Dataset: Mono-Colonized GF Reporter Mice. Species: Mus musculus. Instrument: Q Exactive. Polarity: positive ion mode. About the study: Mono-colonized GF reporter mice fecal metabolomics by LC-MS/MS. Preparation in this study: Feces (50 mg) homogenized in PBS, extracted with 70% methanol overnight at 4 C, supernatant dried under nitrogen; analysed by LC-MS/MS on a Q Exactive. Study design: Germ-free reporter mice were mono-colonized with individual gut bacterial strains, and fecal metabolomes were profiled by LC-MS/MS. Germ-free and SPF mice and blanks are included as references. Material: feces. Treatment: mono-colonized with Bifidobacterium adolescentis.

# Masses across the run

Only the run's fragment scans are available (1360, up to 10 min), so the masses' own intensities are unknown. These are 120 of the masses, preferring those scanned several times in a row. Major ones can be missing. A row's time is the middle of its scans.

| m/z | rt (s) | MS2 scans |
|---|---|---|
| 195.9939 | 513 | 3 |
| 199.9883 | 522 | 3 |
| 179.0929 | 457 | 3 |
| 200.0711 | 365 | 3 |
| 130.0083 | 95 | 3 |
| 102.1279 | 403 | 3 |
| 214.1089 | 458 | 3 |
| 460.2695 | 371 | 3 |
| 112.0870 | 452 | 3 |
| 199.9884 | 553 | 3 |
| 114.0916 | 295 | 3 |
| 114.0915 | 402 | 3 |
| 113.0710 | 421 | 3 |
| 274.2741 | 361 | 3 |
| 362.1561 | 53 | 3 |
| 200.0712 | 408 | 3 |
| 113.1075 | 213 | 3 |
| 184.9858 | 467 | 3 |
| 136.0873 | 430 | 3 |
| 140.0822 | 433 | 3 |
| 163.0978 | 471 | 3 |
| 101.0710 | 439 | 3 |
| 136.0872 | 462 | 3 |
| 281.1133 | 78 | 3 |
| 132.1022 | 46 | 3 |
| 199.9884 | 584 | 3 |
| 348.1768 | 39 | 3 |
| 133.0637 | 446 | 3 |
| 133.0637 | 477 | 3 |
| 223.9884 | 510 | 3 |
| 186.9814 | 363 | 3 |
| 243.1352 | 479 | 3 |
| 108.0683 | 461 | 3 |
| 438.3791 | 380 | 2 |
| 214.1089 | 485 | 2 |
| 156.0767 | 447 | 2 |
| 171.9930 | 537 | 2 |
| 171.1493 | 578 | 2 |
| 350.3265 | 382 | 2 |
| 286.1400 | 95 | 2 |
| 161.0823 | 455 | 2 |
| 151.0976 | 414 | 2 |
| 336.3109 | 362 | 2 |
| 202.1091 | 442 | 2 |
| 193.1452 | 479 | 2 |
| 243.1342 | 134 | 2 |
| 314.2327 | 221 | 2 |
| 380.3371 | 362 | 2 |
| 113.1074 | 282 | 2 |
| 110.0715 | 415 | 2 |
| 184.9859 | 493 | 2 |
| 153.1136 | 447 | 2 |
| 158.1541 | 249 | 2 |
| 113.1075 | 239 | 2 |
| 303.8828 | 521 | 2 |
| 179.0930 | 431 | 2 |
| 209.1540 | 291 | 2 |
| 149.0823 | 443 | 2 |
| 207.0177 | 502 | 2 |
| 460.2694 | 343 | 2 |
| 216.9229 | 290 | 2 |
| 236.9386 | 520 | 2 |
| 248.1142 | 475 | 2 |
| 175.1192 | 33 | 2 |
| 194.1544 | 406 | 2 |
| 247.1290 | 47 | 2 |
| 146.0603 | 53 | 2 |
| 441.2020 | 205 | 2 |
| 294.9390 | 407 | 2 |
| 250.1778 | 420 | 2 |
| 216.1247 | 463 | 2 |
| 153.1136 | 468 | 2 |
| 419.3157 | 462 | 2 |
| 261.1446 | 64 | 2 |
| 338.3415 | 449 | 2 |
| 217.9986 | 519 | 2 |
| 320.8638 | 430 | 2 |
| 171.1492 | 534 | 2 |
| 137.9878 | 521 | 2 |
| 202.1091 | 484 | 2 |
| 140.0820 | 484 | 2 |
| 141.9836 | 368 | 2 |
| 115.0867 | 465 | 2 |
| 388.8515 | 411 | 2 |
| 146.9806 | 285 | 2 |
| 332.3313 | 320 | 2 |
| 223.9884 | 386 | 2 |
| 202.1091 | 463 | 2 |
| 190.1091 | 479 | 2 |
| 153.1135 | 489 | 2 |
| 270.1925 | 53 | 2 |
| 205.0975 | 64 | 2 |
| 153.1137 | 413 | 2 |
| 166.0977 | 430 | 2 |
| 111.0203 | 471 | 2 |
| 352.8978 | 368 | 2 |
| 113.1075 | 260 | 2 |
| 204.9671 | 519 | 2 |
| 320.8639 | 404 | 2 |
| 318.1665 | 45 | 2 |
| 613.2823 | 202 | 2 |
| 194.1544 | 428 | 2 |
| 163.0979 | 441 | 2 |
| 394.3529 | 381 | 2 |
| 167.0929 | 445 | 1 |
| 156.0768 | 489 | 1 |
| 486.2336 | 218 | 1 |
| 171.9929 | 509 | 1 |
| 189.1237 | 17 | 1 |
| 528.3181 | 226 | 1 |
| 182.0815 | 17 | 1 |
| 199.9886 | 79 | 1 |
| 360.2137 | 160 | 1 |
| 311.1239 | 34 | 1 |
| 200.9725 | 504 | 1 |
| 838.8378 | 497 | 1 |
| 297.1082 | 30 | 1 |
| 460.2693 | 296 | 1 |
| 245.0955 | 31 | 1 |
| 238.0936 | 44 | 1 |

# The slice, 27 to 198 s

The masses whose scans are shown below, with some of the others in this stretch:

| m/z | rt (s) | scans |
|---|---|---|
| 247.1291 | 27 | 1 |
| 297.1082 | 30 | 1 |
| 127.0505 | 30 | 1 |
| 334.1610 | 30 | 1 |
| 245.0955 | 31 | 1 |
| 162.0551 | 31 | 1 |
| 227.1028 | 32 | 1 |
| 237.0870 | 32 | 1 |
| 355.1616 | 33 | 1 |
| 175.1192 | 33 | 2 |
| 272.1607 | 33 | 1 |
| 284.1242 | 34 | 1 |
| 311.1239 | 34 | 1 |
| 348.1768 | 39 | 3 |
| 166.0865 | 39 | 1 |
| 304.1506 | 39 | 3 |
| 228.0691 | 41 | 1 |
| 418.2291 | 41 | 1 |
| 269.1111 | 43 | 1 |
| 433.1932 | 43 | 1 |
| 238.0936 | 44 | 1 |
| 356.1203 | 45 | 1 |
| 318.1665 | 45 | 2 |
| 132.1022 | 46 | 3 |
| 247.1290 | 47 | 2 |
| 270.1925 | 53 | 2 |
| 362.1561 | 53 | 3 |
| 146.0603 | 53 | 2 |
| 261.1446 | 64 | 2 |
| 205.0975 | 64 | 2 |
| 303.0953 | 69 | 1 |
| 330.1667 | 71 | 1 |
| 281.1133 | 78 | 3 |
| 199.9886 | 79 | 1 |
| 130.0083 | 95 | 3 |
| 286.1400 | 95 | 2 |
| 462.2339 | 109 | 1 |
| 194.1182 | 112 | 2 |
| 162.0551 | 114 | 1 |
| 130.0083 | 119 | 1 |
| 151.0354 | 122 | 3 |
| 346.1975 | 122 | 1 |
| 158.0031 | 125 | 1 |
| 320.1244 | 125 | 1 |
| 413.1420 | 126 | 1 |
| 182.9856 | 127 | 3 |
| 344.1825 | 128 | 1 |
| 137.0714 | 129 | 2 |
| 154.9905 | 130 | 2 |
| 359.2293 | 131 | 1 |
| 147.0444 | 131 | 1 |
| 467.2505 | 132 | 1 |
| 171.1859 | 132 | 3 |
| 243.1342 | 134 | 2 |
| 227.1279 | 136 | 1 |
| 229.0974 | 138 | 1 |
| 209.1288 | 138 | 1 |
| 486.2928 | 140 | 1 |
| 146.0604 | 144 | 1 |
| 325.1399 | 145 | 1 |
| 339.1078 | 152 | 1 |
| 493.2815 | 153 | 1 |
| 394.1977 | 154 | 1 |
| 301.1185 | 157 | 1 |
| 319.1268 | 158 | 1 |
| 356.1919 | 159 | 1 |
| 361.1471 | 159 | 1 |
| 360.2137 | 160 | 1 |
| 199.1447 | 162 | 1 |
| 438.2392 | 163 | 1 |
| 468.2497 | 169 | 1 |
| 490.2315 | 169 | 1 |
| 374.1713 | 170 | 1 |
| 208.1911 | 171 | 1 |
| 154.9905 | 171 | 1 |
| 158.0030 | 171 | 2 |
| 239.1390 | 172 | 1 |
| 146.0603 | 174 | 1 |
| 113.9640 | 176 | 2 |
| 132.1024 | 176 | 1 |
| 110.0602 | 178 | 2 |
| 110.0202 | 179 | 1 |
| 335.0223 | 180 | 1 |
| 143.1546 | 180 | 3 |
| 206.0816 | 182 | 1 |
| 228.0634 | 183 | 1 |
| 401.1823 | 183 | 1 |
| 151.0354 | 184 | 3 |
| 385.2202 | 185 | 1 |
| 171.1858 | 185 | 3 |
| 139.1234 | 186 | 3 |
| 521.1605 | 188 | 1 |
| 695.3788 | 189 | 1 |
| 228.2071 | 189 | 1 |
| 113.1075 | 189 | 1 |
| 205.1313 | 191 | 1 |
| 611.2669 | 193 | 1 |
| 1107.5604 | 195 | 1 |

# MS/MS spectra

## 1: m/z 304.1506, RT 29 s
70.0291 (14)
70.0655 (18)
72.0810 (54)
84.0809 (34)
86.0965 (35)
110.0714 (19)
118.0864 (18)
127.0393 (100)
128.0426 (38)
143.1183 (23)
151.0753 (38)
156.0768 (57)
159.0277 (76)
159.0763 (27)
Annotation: Ion C12H22N3O6+, likely [M+H]+ of C12H21N3O6; structure open. Confidence 0.98.
Peaks:
  159.0763 C6H11N2O3+
  159.0277 C4H5N3O4+•
  156.0768 C6H10N3O2+
  151.0753 C9H11O2+
  143.1183 C7H15N2O+
  127.0393 C6H7O3+
  118.0864 C5H12NO2+
  110.0714 C5H8N3+
  86.0965 C5H12N+
  84.0809 C5H10N+
  72.0810 C4H10N+
  70.0655 C4H8N+
  70.0291 C3H4NO+

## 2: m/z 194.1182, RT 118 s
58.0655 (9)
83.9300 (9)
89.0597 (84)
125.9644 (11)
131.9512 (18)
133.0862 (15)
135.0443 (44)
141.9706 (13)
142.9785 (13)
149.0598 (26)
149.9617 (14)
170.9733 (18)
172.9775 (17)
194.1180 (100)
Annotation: Ion C11H16NO2+, likely [M+H]+ of C11H15NO2; structure open. A better scan would help confirm this. Confidence 0.88.
Peaks:
  194.1180 C11H16NO2+ precursor
  149.0598 C9H9O2+ loss of C2H7N
  135.0443 C8H7O2+ loss of C3H9N
  58.0655 C3H8N+

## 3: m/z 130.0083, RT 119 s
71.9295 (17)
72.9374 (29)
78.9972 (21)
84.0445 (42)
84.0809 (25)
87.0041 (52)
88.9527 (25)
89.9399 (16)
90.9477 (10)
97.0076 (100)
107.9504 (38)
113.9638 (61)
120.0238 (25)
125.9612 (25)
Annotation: Formula: undetermined. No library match.

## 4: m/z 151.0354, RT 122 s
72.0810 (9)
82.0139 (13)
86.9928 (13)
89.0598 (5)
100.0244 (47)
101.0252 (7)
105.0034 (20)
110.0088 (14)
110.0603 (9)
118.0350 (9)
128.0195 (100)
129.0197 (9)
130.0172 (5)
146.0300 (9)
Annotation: Probably not a sample metabolite as such: magnesium adduct ion, MgC5H7N2O2+. Confidence 0.79.

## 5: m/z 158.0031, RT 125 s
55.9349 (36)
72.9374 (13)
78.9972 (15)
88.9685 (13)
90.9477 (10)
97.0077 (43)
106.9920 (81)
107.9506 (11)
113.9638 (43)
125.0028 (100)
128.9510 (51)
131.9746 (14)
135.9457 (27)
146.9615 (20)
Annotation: Probably not a sample metabolite as such: iron adduct ion, FeC5H10O2+. A better scan would help confirm this. Confidence 0.95.

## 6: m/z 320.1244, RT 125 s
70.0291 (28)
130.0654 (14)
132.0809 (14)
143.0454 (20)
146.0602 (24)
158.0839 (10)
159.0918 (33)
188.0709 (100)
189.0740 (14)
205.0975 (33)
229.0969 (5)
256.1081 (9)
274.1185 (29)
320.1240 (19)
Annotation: [M+H]+ of C15H17N3O5; a weak lead is NC(CC(=O)NC(Cc1c[nH]c2ccccc12)C(=O)O)C(=O)O or something close to it. Confidence 0.52.
Peaks:
  320.1240 C15H18N3O5+ precursor
  274.1185 C14H16N3O3+ loss of CH2O2
  256.1081 C14H14N3O2+ loss of CH2O2 + H2O
  229.0969 C13H13N2O2+ loss of C2H5NO3
  205.0975 C11H13N2O2+
  188.0709 C11H10NO2+
  159.0918 C10H11N2+
  158.0839 C10H10N2+•
  146.0602 C9H8NO+
  143.0454 C5H7N2O3+
  132.0809 C9H10N+
  130.0654 C9H8N+
  70.0291 C3H4NO+
Chance of each structure for C15H17N3O5 [M+H]+:
  NC(CC(=O)NC(Cc1c[nH]c2ccccc12)C(=O)O)C(=O)O (40%)
  aspartyltryptophan, NC(CC(=O)O)C(=O)NC(Cc1c[nH]c2ccccc12)C(=O)O (21%)
  something else (39%)

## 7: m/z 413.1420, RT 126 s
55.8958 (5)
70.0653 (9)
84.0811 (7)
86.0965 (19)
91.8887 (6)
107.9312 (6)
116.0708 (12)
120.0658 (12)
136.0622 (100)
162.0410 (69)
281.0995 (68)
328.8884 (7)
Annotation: [M+H]+ of C15H20N6O8, probably N6-Threonylcarbamoyladenosine, CC(O)C(NC(=O)Nc1ncnc2c1ncn2C1OC(CO)C(O)C1O)C(=O)O. Confidence 0.74.
Peaks:
  281.0995 C10H13N6O4+ (piece *n1cnc2c(NC(=O)NC(C(=O)O)C(C)O)ncnc21)
  162.0410 C6H4N5O+
  136.0622 C5H6N5+ protonated adenine
  120.0658 C4H10NO3+ (piece *NC(C(=O)O)C(C)O)
  116.0708 C5H10NO2+
  86.0965 C5H12N+
  84.0811 C5H10N+
  70.0653 C4H8N+
Chance of each structure for C15H20N6O8 [M+H]+:
  N6-Threonylcarbamoyladenosine, CC(O)C(NC(=O)Nc1ncnc2c1ncn2C1OC(CO)C(O)C1O)C(=O)O (74%)
  something else (26%)

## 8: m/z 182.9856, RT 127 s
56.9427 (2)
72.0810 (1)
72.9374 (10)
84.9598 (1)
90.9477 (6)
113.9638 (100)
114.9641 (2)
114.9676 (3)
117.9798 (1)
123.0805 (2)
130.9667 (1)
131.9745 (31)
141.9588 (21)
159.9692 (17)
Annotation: Likely inorganic or metal-containing ion. Confidence 0.80.

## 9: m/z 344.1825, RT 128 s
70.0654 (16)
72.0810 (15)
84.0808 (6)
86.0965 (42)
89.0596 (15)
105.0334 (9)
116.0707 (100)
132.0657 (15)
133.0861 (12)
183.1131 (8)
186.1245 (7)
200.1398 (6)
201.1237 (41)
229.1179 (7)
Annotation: [M+H]+ of C15H25N3O6; a weak lead is Asp-Ile-Pro, CCC(C)C(NC(=O)C(N)CC(=O)O)C(=O)N1CCCC1C(=O)O or something close to it. Confidence 0.55. Class: Carboxylic acids and derivatives.
Peaks:
  229.1179 C10H17N2O4+
  201.1237 C9H17N2O3+
  200.1398 C9H18N3O2+
  186.1245 C8H16N3O2+
  183.1131 C9H15N2O2+
  133.0861 C6H13O3+
  132.0657 C5H10NO3+
  116.0707 C5H10NO2+
  105.0334 C7H5O+
  89.0596 C4H9O2+
  86.0965 C5H12N+
  84.0808 C5H10N+
  72.0810 C4H10N+
  70.0654 C4H8N+

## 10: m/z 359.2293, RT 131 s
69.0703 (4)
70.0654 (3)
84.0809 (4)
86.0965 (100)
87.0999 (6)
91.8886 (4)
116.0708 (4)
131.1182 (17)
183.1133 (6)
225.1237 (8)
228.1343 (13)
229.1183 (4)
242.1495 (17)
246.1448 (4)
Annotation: [M+H]+ of C16H30N4O5; a weak lead is Ile-Gln-Val, CCC(C)C(N)C(=O)NC(CCC(N)=O)C(=O)NC(C(=O)O)C(C)C or something close to it. Confidence 0.52.
Peaks:
  246.1448 C10H20N3O4+
  242.1495 C11H20N3O3+
  229.1183 C10H17N2O4+
  228.1343 C10H18N3O3+
  225.1237 C11H17N2O3+
  183.1133 C9H15N2O2+
  131.1182 C6H15N2O+
  86.0965 C5H12N+
  84.0809 C5H10N+
Chance of each structure for C16H30N4O5 [M+H]+:
  Ile-Gln-Val, CCC(C)C(N)C(=O)NC(CCC(N)=O)C(=O)NC(C(=O)O)C(C)C (38%)
  Leu-Gln-Val, CC(C)CC(N)C(=O)NC(CCC(N)=O)C(=O)NC(C(=O)O)C(C)C (11%)
  something else (51%)

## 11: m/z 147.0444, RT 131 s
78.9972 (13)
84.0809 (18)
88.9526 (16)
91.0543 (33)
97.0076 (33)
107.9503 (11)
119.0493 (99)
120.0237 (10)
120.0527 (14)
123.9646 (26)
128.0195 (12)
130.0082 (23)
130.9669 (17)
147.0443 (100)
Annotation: Losses from the precursor: CO to 119.0493. Low-mass fragments fit 91.0543 C7H7+, 84.0809 C5H10N+. Formula: undetermined. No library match.

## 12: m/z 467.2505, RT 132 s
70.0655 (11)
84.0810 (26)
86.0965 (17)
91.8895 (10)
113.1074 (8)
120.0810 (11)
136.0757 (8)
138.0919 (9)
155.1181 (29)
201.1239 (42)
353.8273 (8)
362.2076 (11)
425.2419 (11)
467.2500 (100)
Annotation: Best ion formula, uncertain: C22H35N4O7+. Confidence 0.74.
Peaks:
  467.2500 C22H35N4O7+ precursor
  362.2076 C19H28N3O4+
  201.1239 C9H17N2O3+
  155.1181 C8H15N2O+
  138.0919 C8H12NO+
  136.0757 C8H10NO+
  120.0810 C8H10N+
  113.1074 C6H13N2+
  86.0965 C5H12N+
  84.0810 C5H10N+
  70.0655 C4H8N+

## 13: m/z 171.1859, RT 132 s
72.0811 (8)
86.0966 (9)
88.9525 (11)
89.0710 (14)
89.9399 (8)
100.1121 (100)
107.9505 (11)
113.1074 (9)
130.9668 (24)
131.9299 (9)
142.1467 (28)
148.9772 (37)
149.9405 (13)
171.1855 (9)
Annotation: Ion C10H23N2+, likely [M+H]+ of C10H22N2; structure open. A better scan would help confirm this. Confidence 0.80.
Peaks:
  171.1855 C10H23N2+ precursor
  113.1074 C6H13N2+ loss of C4H10
  100.1121 C6H14N+ loss of C4H9N
  86.0966 C5H12N+ loss of C5H11N
  72.0811 C4H10N+ loss of C6H13N

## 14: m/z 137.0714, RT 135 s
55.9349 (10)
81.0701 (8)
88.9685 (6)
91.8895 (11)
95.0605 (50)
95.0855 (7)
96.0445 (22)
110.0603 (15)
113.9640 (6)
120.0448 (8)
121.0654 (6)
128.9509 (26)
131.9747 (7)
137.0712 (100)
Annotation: Best ion formula, uncertain: C7H9N2O+. A better scan would help confirm this. Confidence 0.89.
Peaks:
  137.0712 C7H9N2O+ precursor
  120.0448 C7H6NO+ loss of NH3
  110.0603 C6H8NO+ loss of HCN
  96.0445 C5H6NO+ loss of C2H3N
  95.0605 C5H7N2+ loss of C2H2O
  81.0701 C6H9+ loss of CN2O

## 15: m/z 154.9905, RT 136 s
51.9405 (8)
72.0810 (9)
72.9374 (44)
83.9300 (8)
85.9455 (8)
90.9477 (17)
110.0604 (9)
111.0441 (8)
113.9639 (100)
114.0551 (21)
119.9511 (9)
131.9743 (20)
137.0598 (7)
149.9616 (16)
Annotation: Probably not a sample metabolite as such: iron adduct ion, FeC4H7N2O+. Confidence 0.97.

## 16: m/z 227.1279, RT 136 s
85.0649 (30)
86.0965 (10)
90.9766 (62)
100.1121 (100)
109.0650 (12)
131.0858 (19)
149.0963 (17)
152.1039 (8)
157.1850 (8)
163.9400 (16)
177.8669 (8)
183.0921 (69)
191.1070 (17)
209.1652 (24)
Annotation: Best ion formula, uncertain: C12H19O4+. Some main peaks are unassigned, so the spectrum may be mixed.

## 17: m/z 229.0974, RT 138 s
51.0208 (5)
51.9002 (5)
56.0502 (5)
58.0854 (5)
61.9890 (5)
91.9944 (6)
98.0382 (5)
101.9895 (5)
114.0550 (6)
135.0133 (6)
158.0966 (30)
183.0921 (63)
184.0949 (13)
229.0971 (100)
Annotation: Tentatively CC1=NC(C(=O)O)Cc2c1[nH]c1ccccc21 (C13H12N2O2, [M+H]+). A better scan would help confirm this. Confidence 0.51.
Peaks:
  229.0971 C13H13N2O2+ precursor
  183.0921 C12H11N2+ loss of CH2O2
  158.0966 C11H12N+ loss of C2HNO2
  114.0550 C5H8NO2+
  56.0502 C3H6N+
Chance of each structure for C13H12N2O2 [M+H]+:
  CC1=NC(C(=O)O)Cc2c1[nH]c1ccccc21 (51%)
  something else (49%)

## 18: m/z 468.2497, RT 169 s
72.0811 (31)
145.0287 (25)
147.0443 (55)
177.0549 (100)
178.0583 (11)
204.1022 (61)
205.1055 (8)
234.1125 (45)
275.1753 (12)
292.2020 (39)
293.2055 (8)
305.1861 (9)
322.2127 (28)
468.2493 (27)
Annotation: [M+H]+ of C26H33N3O5; a weak lead is COc1cc(C=CC(=O)NCCCCNCCCNC(=O)C=Cc2ccc(O)cc2)ccc1O or something close to it. Confidence 0.52.
Peaks:
  468.2493 C26H34N3O5+ precursor
  322.2127 C17H28N3O3+
  305.1861 C17H25N2O3+
  292.2020 C16H26N3O2+
  275.1753 C16H23N2O2+
  234.1125 C13H16NO3+
  204.1022 C12H14NO2+
  177.0549 C10H9O3+
  147.0443 C9H7O2+
  145.0287 C9H5O2+
  72.0811 C4H10N+
Chance of each structure for C26H33N3O5 [M+H]+:
  COc1cc(C=CC(=O)NCCCCNCCCNC(=O)C=Cc2ccc(O)cc2)ccc1O (4%)
  COc1cc(C=CC(=O)NCCCN(CCCCN)C(=O)C=Cc2ccc(O)cc2)ccc1O (4%)
  COc1cc(C=CC(=O)NCCCNCCCCNC(=O)C=Cc2ccc(O)cc2)ccc1O (3%)
  COc1cc(C=CC(=O)N(CCCCN)CCCNC(=O)C=Cc2ccc(O)cc2)ccc1O (3%)
  something else (86%)

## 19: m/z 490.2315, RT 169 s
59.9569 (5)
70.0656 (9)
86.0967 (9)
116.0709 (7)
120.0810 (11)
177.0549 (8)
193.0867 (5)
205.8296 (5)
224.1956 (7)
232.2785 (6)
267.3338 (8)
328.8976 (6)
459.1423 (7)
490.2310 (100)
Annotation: Appears at about the same time as scan 18, and the two masses fit one molecule, C26H33N3O5, as [M+H]+ there and [M+Na]+ here. The ion is then C26H33N3NaO5+.

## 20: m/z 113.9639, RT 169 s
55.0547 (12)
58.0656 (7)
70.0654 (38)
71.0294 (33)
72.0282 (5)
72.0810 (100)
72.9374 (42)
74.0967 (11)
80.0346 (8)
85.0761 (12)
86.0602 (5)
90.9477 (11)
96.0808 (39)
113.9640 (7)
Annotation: Formula: undetermined. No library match.

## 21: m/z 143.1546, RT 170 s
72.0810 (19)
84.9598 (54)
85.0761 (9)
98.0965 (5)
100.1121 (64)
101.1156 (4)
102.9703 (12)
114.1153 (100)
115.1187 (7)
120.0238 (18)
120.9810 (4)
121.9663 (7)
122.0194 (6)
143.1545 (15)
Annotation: Ion C8H19N2+, likely [M+H]+ of C8H18N2; structure open. Confidence 0.74.
Peaks:
  143.1545 C8H19N2+ precursor
  100.1121 C6H14N+ loss of C2H5N
  98.0965 C6H12N+ loss of C2H7N
  85.0761 C4H9N2+ loss of C4H10
  72.0810 C4H10N+ loss of C4H9N

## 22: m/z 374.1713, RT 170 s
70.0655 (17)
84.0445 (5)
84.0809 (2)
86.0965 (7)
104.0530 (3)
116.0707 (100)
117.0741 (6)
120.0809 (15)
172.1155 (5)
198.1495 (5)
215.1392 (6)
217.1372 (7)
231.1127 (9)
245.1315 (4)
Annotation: [M+H]+ of C19H23N3O5; a weak lead is O=C1CCC(C(=O)NC(Cc2ccccc2)C(=O)N2CCCC2C(=O)O)N1 or something close to it. Confidence 0.59.
Peaks:
  231.1127 C13H15N2O2+
  215.1392 C10H19N2O3+
  198.1495 C11H20NO2+
  120.0809 C8H10N+
  116.0707 C5H10NO2+
  86.0965 C5H12N+
  84.0445 C4H6NO+
  70.0655 C4H8N+

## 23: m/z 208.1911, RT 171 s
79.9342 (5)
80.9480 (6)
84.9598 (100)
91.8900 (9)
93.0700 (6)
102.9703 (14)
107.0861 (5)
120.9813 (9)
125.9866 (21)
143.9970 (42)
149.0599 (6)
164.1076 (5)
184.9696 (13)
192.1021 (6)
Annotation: Best ion formula, uncertain: C10H26NO3+. A better scan would help confirm this. Some main peaks are unassigned, so the spectrum may be mixed.

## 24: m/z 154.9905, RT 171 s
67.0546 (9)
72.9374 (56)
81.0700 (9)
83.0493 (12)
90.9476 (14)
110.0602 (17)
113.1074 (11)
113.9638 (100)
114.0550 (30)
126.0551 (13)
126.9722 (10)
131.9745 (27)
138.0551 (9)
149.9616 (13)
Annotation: Probably not a sample metabolite as such: iron adduct ion, FeC4H7N2O+. Confidence 0.97.

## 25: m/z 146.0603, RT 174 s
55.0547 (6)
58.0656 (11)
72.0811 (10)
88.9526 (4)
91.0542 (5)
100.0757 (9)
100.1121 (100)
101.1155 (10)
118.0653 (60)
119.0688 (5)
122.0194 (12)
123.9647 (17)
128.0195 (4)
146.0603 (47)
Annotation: Ion formula C9H8NO+; adduct and structure open. Some main peaks are unassigned, so the spectrum may be mixed.

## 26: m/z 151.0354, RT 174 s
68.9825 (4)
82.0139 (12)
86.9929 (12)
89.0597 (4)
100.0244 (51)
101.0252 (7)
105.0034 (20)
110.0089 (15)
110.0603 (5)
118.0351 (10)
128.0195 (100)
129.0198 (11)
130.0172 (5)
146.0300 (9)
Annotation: Probably not a sample metabolite as such: magnesium adduct ion, MgC5H7N2O2+. Confidence 0.79.

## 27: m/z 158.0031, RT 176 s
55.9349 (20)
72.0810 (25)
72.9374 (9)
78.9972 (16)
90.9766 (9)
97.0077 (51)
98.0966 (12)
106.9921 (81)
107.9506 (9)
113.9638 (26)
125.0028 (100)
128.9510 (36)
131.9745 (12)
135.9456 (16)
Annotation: Formula: undetermined. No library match.

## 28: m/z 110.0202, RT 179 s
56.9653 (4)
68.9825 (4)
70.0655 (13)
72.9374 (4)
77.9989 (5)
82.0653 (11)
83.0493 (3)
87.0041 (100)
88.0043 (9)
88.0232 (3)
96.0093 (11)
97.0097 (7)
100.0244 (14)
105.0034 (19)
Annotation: Likely inorganic or metal-containing ion. Confidence 0.91.

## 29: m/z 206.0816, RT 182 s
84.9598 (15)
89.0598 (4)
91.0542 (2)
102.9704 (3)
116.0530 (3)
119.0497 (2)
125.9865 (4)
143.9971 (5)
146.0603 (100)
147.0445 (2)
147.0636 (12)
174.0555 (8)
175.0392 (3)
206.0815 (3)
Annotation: Probably not a sample metabolite as such: calcium adduct ion, CaC5H16N3O3+. Confidence 0.82.

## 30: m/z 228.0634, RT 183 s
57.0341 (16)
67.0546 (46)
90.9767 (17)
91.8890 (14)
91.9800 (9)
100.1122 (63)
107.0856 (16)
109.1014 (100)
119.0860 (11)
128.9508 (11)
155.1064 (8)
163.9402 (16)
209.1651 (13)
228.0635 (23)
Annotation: Ion formula C11H11NNaO3+; adduct and structure open. Another ion of the same compound would help confirm this. Some main peaks are unassigned, so the spectrum may be mixed.

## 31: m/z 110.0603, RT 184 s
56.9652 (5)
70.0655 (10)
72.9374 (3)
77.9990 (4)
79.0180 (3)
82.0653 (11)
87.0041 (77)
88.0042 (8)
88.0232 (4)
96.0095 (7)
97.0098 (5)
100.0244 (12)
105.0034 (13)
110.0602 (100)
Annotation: Best ion formula, uncertain: C6H8NO+. This spectrum alone may not be enough to confirm it.

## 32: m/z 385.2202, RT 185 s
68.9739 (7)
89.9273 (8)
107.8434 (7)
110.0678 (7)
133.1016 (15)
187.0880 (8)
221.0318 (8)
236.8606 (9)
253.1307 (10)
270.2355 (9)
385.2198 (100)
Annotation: Best ion formula, uncertain: C18H34NaO7+. Another ion of the same compound would help confirm this.

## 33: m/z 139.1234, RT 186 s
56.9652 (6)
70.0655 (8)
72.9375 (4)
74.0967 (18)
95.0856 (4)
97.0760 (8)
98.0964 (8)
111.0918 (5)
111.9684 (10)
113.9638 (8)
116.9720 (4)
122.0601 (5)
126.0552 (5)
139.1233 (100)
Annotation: Best ion formula, uncertain: C8H15N2+. This spectrum alone may not be enough to confirm it. Confidence 0.69.
Peaks:
  139.1233 C8H15N2+ precursor
  111.0918 C6H11N2+ loss of C2H4
  98.0964 C6H12N+ loss of C2H3N
  97.0760 C5H9N2+ loss of C3H6
  95.0856 C7H11+ loss of CH4N2
  74.0967 C4H12N+ loss of C4H3N
  70.0655 C4H8N+ loss of C4H7N

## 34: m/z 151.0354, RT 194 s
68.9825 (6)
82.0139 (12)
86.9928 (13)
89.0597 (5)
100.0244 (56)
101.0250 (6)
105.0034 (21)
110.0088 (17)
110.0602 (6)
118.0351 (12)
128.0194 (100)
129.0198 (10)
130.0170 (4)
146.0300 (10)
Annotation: Probably not a sample metabolite as such: magnesium adduct ion, MgC5H7N2O2+. Confidence 0.79.

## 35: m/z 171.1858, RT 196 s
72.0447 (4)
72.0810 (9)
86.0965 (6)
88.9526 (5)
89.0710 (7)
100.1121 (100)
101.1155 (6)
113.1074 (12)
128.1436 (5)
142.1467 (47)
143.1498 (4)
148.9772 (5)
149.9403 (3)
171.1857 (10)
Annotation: Ion C10H23N2+, likely [M+H]+ of C10H22N2; structure open. Confidence 0.89.
Peaks:
  171.1857 C10H23N2+ precursor
  128.1436 C8H18N+ loss of C2H5N
  113.1074 C6H13N2+ loss of C4H10
  100.1121 C6H14N+ loss of C4H9N
  86.0965 C5H12N+ loss of C5H11N
  72.0810 C4H10N+ loss of C6H13N
Chance of each structure for C10H22N2 [M+H]+:
  N,N,N',N'-tetraethylethene-1,2-diamine, CCN(C=CN(CC)CC)CC (17%)
  something else (83%)

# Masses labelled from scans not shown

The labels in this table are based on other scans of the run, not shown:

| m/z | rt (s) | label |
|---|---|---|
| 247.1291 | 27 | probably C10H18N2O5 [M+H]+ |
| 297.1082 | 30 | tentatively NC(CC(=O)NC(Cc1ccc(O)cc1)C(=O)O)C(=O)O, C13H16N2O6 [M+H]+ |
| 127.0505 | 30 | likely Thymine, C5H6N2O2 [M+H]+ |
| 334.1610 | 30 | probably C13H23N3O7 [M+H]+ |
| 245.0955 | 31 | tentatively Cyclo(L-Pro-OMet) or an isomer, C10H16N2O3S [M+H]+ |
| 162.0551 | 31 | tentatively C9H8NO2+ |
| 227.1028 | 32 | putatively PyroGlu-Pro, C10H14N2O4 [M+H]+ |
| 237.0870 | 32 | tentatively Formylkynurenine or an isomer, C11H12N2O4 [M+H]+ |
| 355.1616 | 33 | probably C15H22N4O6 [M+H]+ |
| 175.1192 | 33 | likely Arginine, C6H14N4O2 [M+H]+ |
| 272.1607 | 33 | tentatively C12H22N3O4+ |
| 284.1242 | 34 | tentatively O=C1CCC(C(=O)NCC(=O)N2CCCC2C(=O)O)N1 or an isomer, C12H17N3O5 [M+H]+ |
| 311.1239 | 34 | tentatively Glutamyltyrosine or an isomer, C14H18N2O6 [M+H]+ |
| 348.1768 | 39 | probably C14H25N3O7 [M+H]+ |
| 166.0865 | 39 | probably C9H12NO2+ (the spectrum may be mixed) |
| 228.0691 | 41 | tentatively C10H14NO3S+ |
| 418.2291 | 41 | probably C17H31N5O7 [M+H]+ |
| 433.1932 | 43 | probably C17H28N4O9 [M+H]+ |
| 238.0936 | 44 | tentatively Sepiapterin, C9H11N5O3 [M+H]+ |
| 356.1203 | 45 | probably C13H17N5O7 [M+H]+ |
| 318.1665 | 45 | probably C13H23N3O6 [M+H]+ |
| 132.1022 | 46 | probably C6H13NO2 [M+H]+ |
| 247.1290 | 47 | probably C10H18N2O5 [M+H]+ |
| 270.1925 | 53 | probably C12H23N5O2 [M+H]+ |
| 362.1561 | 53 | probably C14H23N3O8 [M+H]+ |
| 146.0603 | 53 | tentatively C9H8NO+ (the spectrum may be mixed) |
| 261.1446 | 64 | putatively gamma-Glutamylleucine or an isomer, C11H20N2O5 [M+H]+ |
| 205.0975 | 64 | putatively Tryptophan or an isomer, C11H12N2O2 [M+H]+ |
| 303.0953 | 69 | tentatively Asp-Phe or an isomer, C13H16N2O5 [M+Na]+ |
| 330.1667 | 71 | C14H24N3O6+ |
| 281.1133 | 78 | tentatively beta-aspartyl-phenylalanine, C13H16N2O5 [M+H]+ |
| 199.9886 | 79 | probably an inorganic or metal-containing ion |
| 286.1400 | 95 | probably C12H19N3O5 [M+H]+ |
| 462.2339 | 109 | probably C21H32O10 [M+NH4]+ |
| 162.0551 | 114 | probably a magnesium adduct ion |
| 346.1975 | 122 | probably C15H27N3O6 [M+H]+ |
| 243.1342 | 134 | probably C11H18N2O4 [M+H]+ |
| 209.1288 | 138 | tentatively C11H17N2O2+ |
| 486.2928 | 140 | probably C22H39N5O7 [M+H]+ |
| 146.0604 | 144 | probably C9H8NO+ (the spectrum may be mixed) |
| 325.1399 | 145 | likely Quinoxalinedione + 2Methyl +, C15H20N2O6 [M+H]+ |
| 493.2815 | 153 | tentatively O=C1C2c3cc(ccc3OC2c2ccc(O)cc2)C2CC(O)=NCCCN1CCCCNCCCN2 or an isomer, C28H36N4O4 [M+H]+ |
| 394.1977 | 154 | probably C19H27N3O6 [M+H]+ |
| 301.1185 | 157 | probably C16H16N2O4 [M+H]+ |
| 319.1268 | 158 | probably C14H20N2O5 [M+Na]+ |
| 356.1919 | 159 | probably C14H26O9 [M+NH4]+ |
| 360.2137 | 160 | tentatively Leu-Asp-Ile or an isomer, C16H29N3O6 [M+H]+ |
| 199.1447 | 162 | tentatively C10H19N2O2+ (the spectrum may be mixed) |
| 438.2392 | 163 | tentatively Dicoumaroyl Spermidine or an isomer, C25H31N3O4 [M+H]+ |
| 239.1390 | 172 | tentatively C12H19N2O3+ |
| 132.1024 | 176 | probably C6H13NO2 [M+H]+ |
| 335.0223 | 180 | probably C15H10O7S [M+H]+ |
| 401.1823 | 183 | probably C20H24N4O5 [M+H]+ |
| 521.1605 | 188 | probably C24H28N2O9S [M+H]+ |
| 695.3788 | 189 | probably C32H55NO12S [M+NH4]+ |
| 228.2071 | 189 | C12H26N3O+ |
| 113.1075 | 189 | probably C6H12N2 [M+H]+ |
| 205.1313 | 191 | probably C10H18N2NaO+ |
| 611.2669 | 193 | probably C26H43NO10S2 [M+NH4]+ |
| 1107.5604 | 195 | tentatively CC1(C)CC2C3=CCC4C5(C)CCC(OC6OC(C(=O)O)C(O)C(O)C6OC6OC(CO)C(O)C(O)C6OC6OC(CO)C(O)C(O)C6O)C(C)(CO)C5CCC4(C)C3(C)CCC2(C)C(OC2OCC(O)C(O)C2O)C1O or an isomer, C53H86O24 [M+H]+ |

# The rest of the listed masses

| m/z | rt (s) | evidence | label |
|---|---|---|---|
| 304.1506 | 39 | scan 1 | probably C12H21N3O6 [M+H]+ |
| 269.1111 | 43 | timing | probably [M+Na]+ of the molecule that gives 247.1290 (C10H18N2O5) |
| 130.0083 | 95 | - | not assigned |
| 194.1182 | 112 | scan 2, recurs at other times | probably C11H15NO2 [M+H]+ (perhaps background, or a peak's tail) |
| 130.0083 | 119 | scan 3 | not assigned |
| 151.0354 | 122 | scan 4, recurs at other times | probably a magnesium adduct ion (perhaps background, or a peak's tail) |
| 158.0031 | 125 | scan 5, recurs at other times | probably an iron adduct ion (perhaps background, or a peak's tail) |
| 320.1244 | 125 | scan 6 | tentatively NC(CC(=O)NC(Cc1c[nH]c2ccccc12)C(=O)O)C(=O)O or an isomer, C15H17N3O5 [M+H]+ |
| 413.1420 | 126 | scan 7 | likely N6-Threonylcarbamoyladenosine, C15H20N6O8 [M+H]+ |
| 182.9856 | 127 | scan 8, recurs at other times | probably an inorganic or metal-containing ion (perhaps background, or a peak's tail) |
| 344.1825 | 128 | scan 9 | tentatively Asp-Ile-Pro or an isomer, C15H25N3O6 [M+H]+ |
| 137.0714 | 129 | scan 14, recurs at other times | tentatively C7H9N2O+ (perhaps background, or a peak's tail) |
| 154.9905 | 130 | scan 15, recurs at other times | probably an iron adduct ion (perhaps background, or a peak's tail) |
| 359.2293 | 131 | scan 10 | tentatively Ile-Gln-Val or an isomer, C16H30N4O5 [M+H]+ |
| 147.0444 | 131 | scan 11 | not assigned |
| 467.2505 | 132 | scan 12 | tentatively C22H35N4O7+ |
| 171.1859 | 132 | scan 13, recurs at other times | probably C10H22N2 [M+H]+ (perhaps background, or a peak's tail) |
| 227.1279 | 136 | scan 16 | tentatively C12H19O4+ (the spectrum may be mixed) |
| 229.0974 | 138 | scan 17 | tentatively CC1=NC(C(=O)O)Cc2c1[nH]c1ccccc21, C13H12N2O2 [M+H]+ |
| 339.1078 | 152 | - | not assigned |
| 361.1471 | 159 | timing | probably [M+Na]+ of the molecule that gives 356.1919 (C14H26O9) |
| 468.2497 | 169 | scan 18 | tentatively COc1cc(C=CC(=O)NCCCCNCCCNC(=O)C=Cc2ccc(O)cc2)ccc1O or an isomer, C26H33N3O5 [M+H]+ |
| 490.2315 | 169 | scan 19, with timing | probably [M+Na]+ of the molecule that gives 468.2497 (C26H33N3O5) |
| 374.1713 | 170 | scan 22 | tentatively O=C1CCC(C(=O)NC(Cc2ccccc2)C(=O)N2CCCC2C(=O)O)N1 or an isomer, C19H23N3O5 [M+H]+ |
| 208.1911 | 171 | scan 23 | tentatively C10H26NO3+ (the spectrum may be mixed) |
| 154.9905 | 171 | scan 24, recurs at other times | probably an iron adduct ion (perhaps background, or a peak's tail) |
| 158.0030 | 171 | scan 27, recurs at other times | not assigned (perhaps background, or a peak's tail) |
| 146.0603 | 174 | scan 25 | probably C9H8NO+ (the spectrum may be mixed) |
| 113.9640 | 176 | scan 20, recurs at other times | not assigned (perhaps background, or a peak's tail) |
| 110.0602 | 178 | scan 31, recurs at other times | tentatively C6H8NO+ (perhaps background, or a peak's tail) |
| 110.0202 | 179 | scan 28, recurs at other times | probably an inorganic or metal-containing ion (perhaps background, or a peak's tail) |
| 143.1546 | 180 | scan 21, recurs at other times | probably C8H18N2 [M+H]+ (perhaps background, or a peak's tail) |
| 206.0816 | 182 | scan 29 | probably a calcium adduct ion |
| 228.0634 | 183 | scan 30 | probably C11H11NNaO3+ (the spectrum may be mixed) |
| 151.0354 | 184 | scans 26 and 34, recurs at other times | probably a magnesium adduct ion (perhaps background, or a peak's tail) |
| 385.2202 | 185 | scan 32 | tentatively C18H34NaO7+ |
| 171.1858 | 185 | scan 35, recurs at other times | probably C10H22N2 [M+H]+ (perhaps background, or a peak's tail) |
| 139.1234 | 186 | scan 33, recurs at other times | tentatively C8H15N2+ (perhaps background, or a peak's tail) |

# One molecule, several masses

- At 47 s, 2 masses probably come from one molecule, C10H18N2O5: 247.1290 [M+H]+ and 269.1111 [M+Na]+.
- At 159 s, 2 masses probably come from one molecule, C14H26O9: 356.1919 [M+NH4]+ and 361.1471 [M+Na]+.
- At 169 s, 2 masses probably come from one molecule, tentatively COc1cc(C=CC(=O)NCCCCNCCCNC(=O)C=Cc2ccc(O)cc2)ccc1O or an isomer (C26H33N3O5): 468.2497 [M+H]+ and 490.2315 [M+Na]+.